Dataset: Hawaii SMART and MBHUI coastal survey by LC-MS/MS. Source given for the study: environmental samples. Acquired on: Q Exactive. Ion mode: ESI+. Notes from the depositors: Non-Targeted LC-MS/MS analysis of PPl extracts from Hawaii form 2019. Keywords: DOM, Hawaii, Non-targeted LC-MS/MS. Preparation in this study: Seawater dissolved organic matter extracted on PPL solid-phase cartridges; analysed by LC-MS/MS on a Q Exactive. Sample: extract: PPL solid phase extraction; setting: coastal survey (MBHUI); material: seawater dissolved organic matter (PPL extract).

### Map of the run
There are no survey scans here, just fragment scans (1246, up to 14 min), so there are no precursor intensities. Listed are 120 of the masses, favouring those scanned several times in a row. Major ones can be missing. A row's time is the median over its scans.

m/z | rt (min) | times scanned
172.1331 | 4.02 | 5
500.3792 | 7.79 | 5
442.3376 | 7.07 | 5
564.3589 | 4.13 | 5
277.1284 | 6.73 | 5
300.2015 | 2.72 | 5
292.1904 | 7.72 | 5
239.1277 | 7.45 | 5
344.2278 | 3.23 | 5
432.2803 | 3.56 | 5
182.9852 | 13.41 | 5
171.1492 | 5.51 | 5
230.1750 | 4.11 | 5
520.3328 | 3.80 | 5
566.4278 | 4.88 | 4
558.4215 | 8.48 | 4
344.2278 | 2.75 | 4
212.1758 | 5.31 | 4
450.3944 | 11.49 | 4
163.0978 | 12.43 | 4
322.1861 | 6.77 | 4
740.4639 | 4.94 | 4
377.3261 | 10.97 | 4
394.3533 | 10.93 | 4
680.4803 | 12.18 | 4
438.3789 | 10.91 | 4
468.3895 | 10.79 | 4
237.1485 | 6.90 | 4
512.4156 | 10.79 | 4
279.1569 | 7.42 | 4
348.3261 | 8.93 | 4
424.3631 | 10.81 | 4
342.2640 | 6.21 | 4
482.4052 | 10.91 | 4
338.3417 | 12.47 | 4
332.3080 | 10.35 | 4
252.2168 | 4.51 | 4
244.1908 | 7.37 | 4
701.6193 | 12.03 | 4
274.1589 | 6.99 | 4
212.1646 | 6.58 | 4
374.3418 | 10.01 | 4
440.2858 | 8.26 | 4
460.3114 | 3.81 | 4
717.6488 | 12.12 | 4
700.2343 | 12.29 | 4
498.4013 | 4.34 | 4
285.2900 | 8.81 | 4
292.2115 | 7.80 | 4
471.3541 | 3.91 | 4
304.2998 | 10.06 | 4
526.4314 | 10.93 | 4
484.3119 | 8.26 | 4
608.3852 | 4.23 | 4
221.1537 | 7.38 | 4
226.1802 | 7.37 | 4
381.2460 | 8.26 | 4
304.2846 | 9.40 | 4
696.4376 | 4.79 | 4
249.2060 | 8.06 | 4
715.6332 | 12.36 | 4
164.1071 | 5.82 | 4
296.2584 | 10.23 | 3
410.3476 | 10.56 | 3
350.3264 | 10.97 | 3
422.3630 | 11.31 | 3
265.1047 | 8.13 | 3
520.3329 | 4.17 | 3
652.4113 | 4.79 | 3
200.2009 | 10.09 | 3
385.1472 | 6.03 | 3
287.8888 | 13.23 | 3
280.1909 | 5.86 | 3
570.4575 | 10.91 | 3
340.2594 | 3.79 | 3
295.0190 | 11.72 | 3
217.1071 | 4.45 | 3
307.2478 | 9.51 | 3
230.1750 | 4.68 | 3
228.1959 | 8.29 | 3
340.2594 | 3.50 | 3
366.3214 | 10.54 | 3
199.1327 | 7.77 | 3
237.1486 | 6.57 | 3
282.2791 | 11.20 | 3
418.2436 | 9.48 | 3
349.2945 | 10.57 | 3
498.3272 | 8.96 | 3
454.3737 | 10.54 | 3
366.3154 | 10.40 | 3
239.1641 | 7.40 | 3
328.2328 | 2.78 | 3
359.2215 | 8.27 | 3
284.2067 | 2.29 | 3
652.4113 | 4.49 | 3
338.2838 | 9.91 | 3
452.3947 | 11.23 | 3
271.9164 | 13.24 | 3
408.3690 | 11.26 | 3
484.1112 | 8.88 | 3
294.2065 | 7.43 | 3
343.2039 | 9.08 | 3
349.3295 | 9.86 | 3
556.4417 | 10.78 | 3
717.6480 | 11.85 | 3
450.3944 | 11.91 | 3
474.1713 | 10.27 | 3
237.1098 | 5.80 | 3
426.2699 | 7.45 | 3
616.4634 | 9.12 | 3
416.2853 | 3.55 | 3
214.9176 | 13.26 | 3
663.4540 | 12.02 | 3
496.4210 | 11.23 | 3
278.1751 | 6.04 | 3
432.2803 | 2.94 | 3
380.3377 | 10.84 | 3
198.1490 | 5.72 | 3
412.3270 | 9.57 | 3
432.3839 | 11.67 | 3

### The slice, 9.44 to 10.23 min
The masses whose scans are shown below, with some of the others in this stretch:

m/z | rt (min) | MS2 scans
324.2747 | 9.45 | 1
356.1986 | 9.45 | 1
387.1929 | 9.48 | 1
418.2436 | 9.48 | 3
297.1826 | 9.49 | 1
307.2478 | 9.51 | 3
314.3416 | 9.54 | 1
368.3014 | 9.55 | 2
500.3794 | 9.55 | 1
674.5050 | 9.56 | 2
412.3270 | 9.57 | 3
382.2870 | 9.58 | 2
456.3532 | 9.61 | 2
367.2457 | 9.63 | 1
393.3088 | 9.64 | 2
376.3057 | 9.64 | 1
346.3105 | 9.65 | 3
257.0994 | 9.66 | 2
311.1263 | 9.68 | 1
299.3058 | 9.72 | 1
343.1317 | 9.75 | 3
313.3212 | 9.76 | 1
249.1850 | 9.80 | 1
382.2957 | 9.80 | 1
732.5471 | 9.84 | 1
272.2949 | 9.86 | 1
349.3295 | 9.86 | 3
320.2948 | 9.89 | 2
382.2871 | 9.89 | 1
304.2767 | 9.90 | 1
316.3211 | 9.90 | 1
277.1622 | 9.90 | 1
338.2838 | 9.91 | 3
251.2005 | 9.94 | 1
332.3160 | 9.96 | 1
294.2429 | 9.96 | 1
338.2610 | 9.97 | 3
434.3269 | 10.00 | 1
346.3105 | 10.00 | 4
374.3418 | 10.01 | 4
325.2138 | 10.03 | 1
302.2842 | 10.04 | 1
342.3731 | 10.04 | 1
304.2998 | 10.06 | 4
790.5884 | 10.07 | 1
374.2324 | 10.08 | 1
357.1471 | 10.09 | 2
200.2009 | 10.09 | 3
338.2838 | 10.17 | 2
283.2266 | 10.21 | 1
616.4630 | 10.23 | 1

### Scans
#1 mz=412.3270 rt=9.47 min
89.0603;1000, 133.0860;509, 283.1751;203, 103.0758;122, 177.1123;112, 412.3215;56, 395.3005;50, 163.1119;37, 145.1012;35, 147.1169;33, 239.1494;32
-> C20H46NO7+; most likely C20H42O7 as [M+NH4]+. No structure assigned. Class: Organooxygen compounds.
Peaks:
89.0603: C4H9O2+
103.0758: C5H11O2+
133.0860: C6H13O3+
177.1123: C8H17O4+
283.1751: C12H27O7+
395.3005: C20H43O7+
Possible structures for C20H42O7 [M+NH4]+ (probability):
CCCCCCCCOCCOCCOCCOCCOCCOCCO: 43%
CCCCC(CC)COCCOCCOCCOCCOCCOCCO: 3%
not listed: 54%

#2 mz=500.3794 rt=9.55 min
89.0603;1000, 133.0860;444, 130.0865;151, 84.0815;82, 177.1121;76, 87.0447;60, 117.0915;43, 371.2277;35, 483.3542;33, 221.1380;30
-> C24H54NO9+; most likely C24H50O9 as [M+NH4]+. No structure assigned. Class: Organooxygen compounds.
Peaks:
87.0447: C4H7O2+
89.0603: C4H9O2+
117.0915: C6H13O2+
133.0860: C6H13O3+
177.1121: C8H17O4+
Possible structures for C24H50O9 [M+NH4]+ (probability):
CCCCCCCCOCCOCCOCCOCCOCCOCCOCCOCCO: 47%
CCCCC(CC)COCCOCCOCCOCCOCCOCCOCCOCCO: 5%
not listed: 48%

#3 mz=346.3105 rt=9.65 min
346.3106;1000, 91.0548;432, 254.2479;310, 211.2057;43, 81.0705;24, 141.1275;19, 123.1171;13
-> The ion is C23H40NO+. Class: Benzene and substituted derivatives.
Peaks:
81.0705: C6H9+
91.0548: C7H7+
141.1275: C9H17O+
211.2057: C14H27O+
254.2479: C16H32NO+
346.3106: C23H40NO+ (precursor)

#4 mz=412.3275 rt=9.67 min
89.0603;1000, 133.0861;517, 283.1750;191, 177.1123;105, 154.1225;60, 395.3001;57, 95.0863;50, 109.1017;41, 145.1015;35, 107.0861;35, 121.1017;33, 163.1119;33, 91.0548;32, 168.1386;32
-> C20H46NO7+; most likely C20H42O7 as [M+NH4]+. No structure assigned. Class: Organooxygen compounds.
Peaks:
89.0603: C4H9O2+
95.0863: C7H11+
109.1017: C8H13+
133.0861: C6H13O3+
154.1225: C9H16NO+
177.1123: C8H17O4+
283.1750: C12H27O7+
395.3001: C20H43O7+
Possible structures for C20H42O7 [M+NH4]+ (probability):
CCCCCCCCOCCOCCOCCOCCOCCOCCO: 38%
CCCCC(CC)COCCOCCOCCOCCOCCOCCO: 4%
not listed: 58%

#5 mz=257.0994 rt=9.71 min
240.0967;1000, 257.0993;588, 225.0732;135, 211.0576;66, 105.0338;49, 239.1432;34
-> C16H17OS+; most likely C16H16OS as [M+H]+. No structure assigned.
Peaks:
105.0338: C7H5O+
211.0576: C14H11S+
225.0732: C15H13S+
240.0967: C16H16S+•
257.0993: C16H17OS+ (precursor)
Possible structures for C16H16OS [M+H]+ (probability):
3-ethyl-8-methyl-6H-benzo[c]thiochromene 5-oxide, CCc1ccc2c(c1)S(=O)Cc1cc(C)ccc1-2: 4%
2,9,9-trimethylthioxanthene 10-oxide, Cc1ccc2c(c1)C(C)(C)c1ccccc1S2=O: 3%
CCc1ccc2c(c1)S(=O)c1cc(CC)ccc1-2 (in silico): 3%
not listed: 90%

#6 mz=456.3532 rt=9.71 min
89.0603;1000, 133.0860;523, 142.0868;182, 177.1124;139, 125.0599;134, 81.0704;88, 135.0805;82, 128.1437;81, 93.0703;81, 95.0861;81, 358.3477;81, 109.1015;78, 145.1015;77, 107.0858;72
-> C22H50NO8+; most likely C22H46O8 as [M+NH4]+. No structure assigned. Class: Organooxygen compounds.
Peaks:
81.0704: C6H9+
89.0603: C4H9O2+
93.0703: C7H9+
95.0861: C7H11+
107.0858: C8H11+
109.1015: C8H13+
125.0599: C7H9O2+
133.0860: C6H13O3+
135.0805: C9H11O+
145.1015: C11H13+
177.1124: C8H17O4+
Possible structures for C22H46O8 [M+NH4]+ (probability):
CCCCCCCCOCCOCCOCCOCCOCCOCCOCCO: 28%
CCCCC(CC)COCCOCCOCCOCCOCCOCCOCCO: 3%
not listed: 69%

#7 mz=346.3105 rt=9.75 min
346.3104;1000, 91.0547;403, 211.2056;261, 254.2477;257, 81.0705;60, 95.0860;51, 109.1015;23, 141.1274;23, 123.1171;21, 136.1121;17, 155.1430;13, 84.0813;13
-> The ion is C23H40NO+. Class: Benzene and substituted derivatives.
Peaks:
81.0705: C6H9+
91.0547: C7H7+
95.0860: C7H11+
109.1015: C8H13+
123.1171: C9H15+
136.1121: C9H14N+
141.1274: C9H17O+
211.2056: C14H27O+
254.2477: C16H32NO+
346.3104: C23H40NO+ (precursor)

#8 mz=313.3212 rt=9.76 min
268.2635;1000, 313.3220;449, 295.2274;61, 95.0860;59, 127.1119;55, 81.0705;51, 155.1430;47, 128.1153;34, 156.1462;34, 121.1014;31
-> Tentatively N-[3-(dimethylamino)propyl]tetradecanamide, CCCCCCCCCCCCCC(=O)NCCCN(C)C or a related isomer (C19H40N2O, [M+H]+). A better scan would help confirm this.
Peaks:
81.0705: C6H9+
95.0860: C7H11+
127.1119: C8H15O+
155.1430: C10H19O+
268.2635: C17H34NO+
313.3220: C19H41N2O+ (precursor)

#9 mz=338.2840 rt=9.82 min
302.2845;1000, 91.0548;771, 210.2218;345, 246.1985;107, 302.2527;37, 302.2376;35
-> The ion is best explained as C24H36N+.
Peaks:
91.0548: C7H7+
210.2218: C14H28N+

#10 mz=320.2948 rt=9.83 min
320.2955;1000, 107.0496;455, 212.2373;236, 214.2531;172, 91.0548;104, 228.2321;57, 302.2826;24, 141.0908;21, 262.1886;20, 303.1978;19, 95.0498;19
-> The ion is C21H38NO+.
Peaks:
91.0548: C7H7+
95.0498: C6H7O+
107.0496: C7H7O+
212.2373: C14H30N+
214.2531: C14H32N+
228.2321: C14H30NO+
320.2955: C21H38NO+ (precursor)

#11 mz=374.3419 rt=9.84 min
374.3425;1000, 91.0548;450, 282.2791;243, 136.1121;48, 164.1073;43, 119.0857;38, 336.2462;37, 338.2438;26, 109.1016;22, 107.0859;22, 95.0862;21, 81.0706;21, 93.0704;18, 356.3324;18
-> C25H44NO+; most likely C25H43NO as [M+H]+. No structure assigned.
Peaks:
81.0706: C6H9+
91.0548: C7H7+
93.0704: C7H9+
95.0862: C7H11+
107.0859: C8H11+
109.1016: C8H13+
119.0857: C9H11+
136.1121: C9H14N+
164.1073: C10H14NO+
282.2791: C18H36NO+
374.3425: C25H44NO+ (precursor)

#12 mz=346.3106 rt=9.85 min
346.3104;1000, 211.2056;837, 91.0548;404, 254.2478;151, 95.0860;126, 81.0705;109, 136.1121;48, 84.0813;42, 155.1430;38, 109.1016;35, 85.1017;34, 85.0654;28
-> The ion is C23H40NO+. Class: Benzene and substituted derivatives.
Peaks:
81.0705: C6H9+
84.0813: C5H10N+
85.1017: C6H13+
91.0548: C7H7+
95.0860: C7H11+
109.1016: C8H13+
136.1121: C9H14N+
155.1430: C10H19O+
211.2056: C14H27O+
254.2478: C16H32NO+
346.3104: C23H40NO+ (precursor)

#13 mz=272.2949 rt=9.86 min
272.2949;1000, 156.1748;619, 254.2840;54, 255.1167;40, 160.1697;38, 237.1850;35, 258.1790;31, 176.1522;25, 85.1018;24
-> The ion is C17H38NO+.
Peaks:
156.1748: C10H22N+
160.1697: C9H22NO+
254.2840: C17H36N+
272.2949: C17H38NO+ (precursor)

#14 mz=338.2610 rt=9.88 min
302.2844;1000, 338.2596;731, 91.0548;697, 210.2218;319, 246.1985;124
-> The ion is C21H37ClN+. Class: Benzene and substituted derivatives.
Peaks:
91.0548: C7H7+
210.2218: C14H28N+
246.1985: C14H29ClN+
302.2844: C21H36N+
338.2596: C21H37ClN+ (precursor)

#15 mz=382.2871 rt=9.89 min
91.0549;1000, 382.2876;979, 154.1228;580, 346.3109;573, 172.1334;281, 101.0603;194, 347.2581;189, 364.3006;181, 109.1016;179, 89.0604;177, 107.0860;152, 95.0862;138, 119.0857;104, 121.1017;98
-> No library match. Formula: undetermined. Losses from the precursor: HCl to 346.3109. Low-mass fragments fit 172.1334 C9H18NO2+, 154.1228 C9H16NO+, 121.1017 C9H13+, 119.0857 C9H11+, 109.1016 C8H13+, 107.0860 C8H11+, 101.0603 C5H9O2+, 95.0862 C7H11+, 91.0549 C7H7+, 89.0604 C4H9O2+.

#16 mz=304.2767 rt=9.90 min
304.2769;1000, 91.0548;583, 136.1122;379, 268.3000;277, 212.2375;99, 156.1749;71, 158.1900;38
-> Best ion formula, uncertain: C18H39ClN+.

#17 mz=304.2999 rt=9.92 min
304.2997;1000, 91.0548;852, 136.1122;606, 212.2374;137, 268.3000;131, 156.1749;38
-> The ion is C21H38N+. Class: Benzene and substituted derivatives.
Peaks:
91.0548: C7H7+
136.1122: C9H14N+
156.1749: C10H22N+
212.2374: C14H30N+
304.2997: C21H38N+ (precursor)

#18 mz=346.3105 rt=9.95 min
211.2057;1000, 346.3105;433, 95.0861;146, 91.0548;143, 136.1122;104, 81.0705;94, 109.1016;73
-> The ion is C23H40NO+. Class: Benzene and substituted derivatives.
Peaks:
81.0705: C6H9+
91.0548: C7H7+
95.0861: C7H11+
109.1016: C8H13+
136.1122: C9H14N+
211.2057: C14H27O+
346.3105: C23H40NO+ (precursor)

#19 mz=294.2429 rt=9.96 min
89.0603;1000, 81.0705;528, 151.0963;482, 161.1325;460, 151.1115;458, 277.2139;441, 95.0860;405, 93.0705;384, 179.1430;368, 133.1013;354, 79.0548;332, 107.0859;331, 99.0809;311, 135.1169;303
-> The ion is C18H32NO2+.
Peaks:
79.0548: C6H7+
81.0705: C6H9+
93.0705: C7H9+
95.0860: C7H11+
99.0809: C6H11O+
107.0859: C8H11+
133.1013: C10H13+
135.1169: C10H15+
151.1115: C10H15O+
161.1325: C12H17+
179.1430: C12H19O+

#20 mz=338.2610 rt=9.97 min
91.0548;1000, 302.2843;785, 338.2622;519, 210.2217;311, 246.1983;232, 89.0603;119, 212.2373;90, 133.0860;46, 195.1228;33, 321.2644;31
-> The ion is C21H37ClN+. Class: Benzene and substituted derivatives.
Peaks:
91.0548: C7H7+
210.2217: C14H28N+
212.2373: C14H30N+
246.1983: C14H29ClN+
302.2843: C21H36N+
338.2622: C21H37ClN+ (precursor)

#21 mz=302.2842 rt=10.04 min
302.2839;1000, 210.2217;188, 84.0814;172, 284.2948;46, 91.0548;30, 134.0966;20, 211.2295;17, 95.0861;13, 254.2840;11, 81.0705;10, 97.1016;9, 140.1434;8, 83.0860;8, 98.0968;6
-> The ion is C21H36N+. Class: Benzene and substituted derivatives.
Peaks:
81.0705: C6H9+
83.0860: C6H11+
84.0814: C5H10N+
91.0548: C7H7+
95.0861: C7H11+
97.1016: C7H13+
134.0966: C9H12N+
140.1434: C9H18N+
210.2217: C14H28N+
302.2839: C21H36N+ (precursor)

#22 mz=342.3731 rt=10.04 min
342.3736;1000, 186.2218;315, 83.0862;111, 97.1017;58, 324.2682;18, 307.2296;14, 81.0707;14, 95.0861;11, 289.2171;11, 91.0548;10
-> The ion is C22H48NO+.
Peaks:
81.0707: C6H9+
83.0862: C6H11+
97.1017: C7H13+
186.2218: C12H28N+
342.3736: C22H48NO+ (precursor)
Possible structures for C22H48NO [M]+ (probability):
CCCCCCCCCC[N+](C)(C)CCCCCCCCCCO (in silico): 13%
decyl-(2-hydroxydecyl)-dimethylazanium, CCCCCCCCCC[N+](C)(C)CC(O)CCCCCCCC: 8%
not listed: 79%

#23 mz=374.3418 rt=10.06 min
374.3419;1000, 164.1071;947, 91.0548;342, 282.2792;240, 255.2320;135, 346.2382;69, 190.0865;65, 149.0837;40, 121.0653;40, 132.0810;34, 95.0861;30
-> C25H44NO+; most likely C25H43NO as [M+H]+. No structure assigned.
Peaks:
91.0548: C7H7+
121.0653: C8H9O+
164.1071: C10H14NO+
282.2792: C18H36NO+
374.3419: C25H44NO+ (precursor)

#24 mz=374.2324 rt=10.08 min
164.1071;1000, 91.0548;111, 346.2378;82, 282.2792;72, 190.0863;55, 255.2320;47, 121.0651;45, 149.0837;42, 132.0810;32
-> Best ion formula, uncertain: C22H32NO4+.
Peaks:
91.0548: C7H7+
121.0651: C8H9O+
164.1071: C10H14NO+
190.0863: C11H12NO2+
346.2378: C21H32NO3+

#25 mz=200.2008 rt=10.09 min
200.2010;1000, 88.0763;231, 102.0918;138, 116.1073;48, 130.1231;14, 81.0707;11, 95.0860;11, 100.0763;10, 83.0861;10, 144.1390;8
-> C12H26NO+; most likely C12H25NO as [M+H]+. No structure assigned.
Peaks:
81.0707: C6H9+
83.0861: C6H11+
88.0763: C4H10NO+
95.0860: C7H11+
100.0763: C5H10NO+
102.0918: C5H12NO+
116.1073: C6H14NO+
130.1231: C7H16NO+
200.2010: C12H26NO+ (precursor)
Possible structures for C12H25NO [M+H]+ (probability):
Dodecanamide, CCCCCCCCCCCC(N)=O: 44%
N,N-Dimethyldecanamide, CCCCCCCCCC(=O)N(C)C: 5%
not listed: 51%

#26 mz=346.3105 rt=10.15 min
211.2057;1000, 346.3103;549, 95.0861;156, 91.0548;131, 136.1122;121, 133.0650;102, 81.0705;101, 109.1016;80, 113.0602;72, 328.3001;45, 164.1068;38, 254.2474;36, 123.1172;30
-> C23H40NO+; most likely C23H40NO as [M]+. No structure assigned. Class: Benzene and substituted derivatives.
Peaks:
81.0705: C6H9+
91.0548: C7H7+
95.0861: C7H11+
109.1016: C8H13+
133.0650: C9H9O+
136.1122: C9H14N+
211.2057: C14H27O+
328.3001: C23H38N+
346.3103: C23H40NO+ (precursor)
Possible structures for C23H40NO [M]+ (probability):
CCCCCCCCCCC(=O)CCC[N+](C)(C)Cc1ccccc1 (in silico): 17%
not listed: 83%

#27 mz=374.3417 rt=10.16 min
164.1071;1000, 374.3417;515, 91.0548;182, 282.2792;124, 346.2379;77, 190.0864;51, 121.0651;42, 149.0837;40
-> C25H44NO+; most likely C25H43NO as [M+H]+. No structure assigned.
Peaks:
91.0548: C7H7+
121.0651: C8H9O+
164.1071: C10H14NO+
282.2792: C18H36NO+
374.3417: C25H44NO+ (precursor)

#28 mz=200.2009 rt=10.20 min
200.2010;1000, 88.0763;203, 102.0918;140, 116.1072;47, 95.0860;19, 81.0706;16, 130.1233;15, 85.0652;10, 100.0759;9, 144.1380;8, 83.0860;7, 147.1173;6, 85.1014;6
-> C12H26NO+; most likely C12H25NO as [M+H]+. No structure assigned.
Peaks:
81.0706: C6H9+
85.0652: C5H9O+
88.0763: C4H10NO+
95.0860: C7H11+
100.0759: C5H10NO+
102.0918: C5H12NO+
116.1072: C6H14NO+
130.1233: C7H16NO+
200.2010: C12H26NO+ (precursor)
Possible structures for C12H25NO [M+H]+ (probability):
Dodecanamide, CCCCCCCCCCCC(N)=O: 44%
N,N-Dimethyldecanamide, CCCCCCCCCC(=O)N(C)C: 5%
not listed: 51%

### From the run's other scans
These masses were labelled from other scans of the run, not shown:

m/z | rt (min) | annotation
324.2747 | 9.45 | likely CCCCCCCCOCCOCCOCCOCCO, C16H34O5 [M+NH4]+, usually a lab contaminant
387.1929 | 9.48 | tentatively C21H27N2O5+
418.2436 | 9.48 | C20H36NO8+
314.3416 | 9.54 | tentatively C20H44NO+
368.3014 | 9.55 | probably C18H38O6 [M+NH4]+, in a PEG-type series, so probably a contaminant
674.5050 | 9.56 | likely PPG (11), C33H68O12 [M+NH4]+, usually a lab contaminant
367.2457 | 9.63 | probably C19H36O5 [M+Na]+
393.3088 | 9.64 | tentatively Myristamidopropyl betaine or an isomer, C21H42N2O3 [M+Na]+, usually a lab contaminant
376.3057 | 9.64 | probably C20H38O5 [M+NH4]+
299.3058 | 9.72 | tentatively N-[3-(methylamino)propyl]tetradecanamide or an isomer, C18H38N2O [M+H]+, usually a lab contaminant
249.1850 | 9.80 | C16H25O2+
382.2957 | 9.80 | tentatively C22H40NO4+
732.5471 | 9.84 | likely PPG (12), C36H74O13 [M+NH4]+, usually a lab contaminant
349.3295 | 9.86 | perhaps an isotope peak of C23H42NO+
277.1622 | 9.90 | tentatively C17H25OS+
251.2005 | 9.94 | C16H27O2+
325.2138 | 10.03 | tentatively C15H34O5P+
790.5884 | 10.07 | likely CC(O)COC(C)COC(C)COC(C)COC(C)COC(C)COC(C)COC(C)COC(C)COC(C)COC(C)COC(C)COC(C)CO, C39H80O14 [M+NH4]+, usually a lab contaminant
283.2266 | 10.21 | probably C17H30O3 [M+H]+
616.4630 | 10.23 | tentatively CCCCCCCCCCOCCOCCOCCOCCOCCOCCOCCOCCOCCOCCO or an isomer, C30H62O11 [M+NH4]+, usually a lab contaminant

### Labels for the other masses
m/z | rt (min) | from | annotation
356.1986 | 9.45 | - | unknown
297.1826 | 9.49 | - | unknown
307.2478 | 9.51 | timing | probably [M+H]+ of the molecule that gives 324.2747 (likely CCCCCCCCOCCOCCOCCOCCO), usually a lab contaminant
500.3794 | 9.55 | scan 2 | probably C24H50O9 [M+NH4]+, in a PEG-type series, so probably a contaminant
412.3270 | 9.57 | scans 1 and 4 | probably C20H42O7 [M+NH4]+, in a PEG-type series, so probably a contaminant
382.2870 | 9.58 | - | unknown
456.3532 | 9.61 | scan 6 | probably C22H46O8 [M+NH4]+, in a PEG-type series, so probably a contaminant
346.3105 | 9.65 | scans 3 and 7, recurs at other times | C23H40NO+ (perhaps background, or a peak's tail)
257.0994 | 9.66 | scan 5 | probably C16H16OS [M+H]+
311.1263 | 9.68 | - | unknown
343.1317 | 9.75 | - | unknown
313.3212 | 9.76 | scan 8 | tentatively N-[3-(dimethylamino)propyl]tetradecanamide or an isomer, C19H40N2O [M+H]+, usually a lab contaminant
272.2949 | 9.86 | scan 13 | C17H38NO+
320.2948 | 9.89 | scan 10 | C21H38NO+
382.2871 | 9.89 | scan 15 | unknown
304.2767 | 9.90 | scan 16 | tentatively C18H39ClN+
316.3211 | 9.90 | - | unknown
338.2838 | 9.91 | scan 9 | C24H36N+
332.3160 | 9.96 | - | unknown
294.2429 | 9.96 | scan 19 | C18H32NO2+
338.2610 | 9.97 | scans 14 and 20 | C21H37ClN+
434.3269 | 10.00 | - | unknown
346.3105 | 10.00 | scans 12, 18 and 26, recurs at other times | probably C23H40NO [M]+ (perhaps background, or a peak's tail)
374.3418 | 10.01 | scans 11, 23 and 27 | probably C25H43NO [M+H]+
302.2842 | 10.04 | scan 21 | C21H36N+
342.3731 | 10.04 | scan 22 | C22H48NO+
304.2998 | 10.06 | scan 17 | C21H38N+
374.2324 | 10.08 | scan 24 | tentatively C22H32NO4+
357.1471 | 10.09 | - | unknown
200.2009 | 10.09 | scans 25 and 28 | probably C12H25NO [M+H]+
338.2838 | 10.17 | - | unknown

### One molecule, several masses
- At 9.45 min, 2 masses probably come from one molecule, likely CCCCCCCCOCCOCCOCCOCCO (C16H34O5), usually a lab contaminant: 324.2747 [M+NH4]+ and 307.2478 [M+H]+.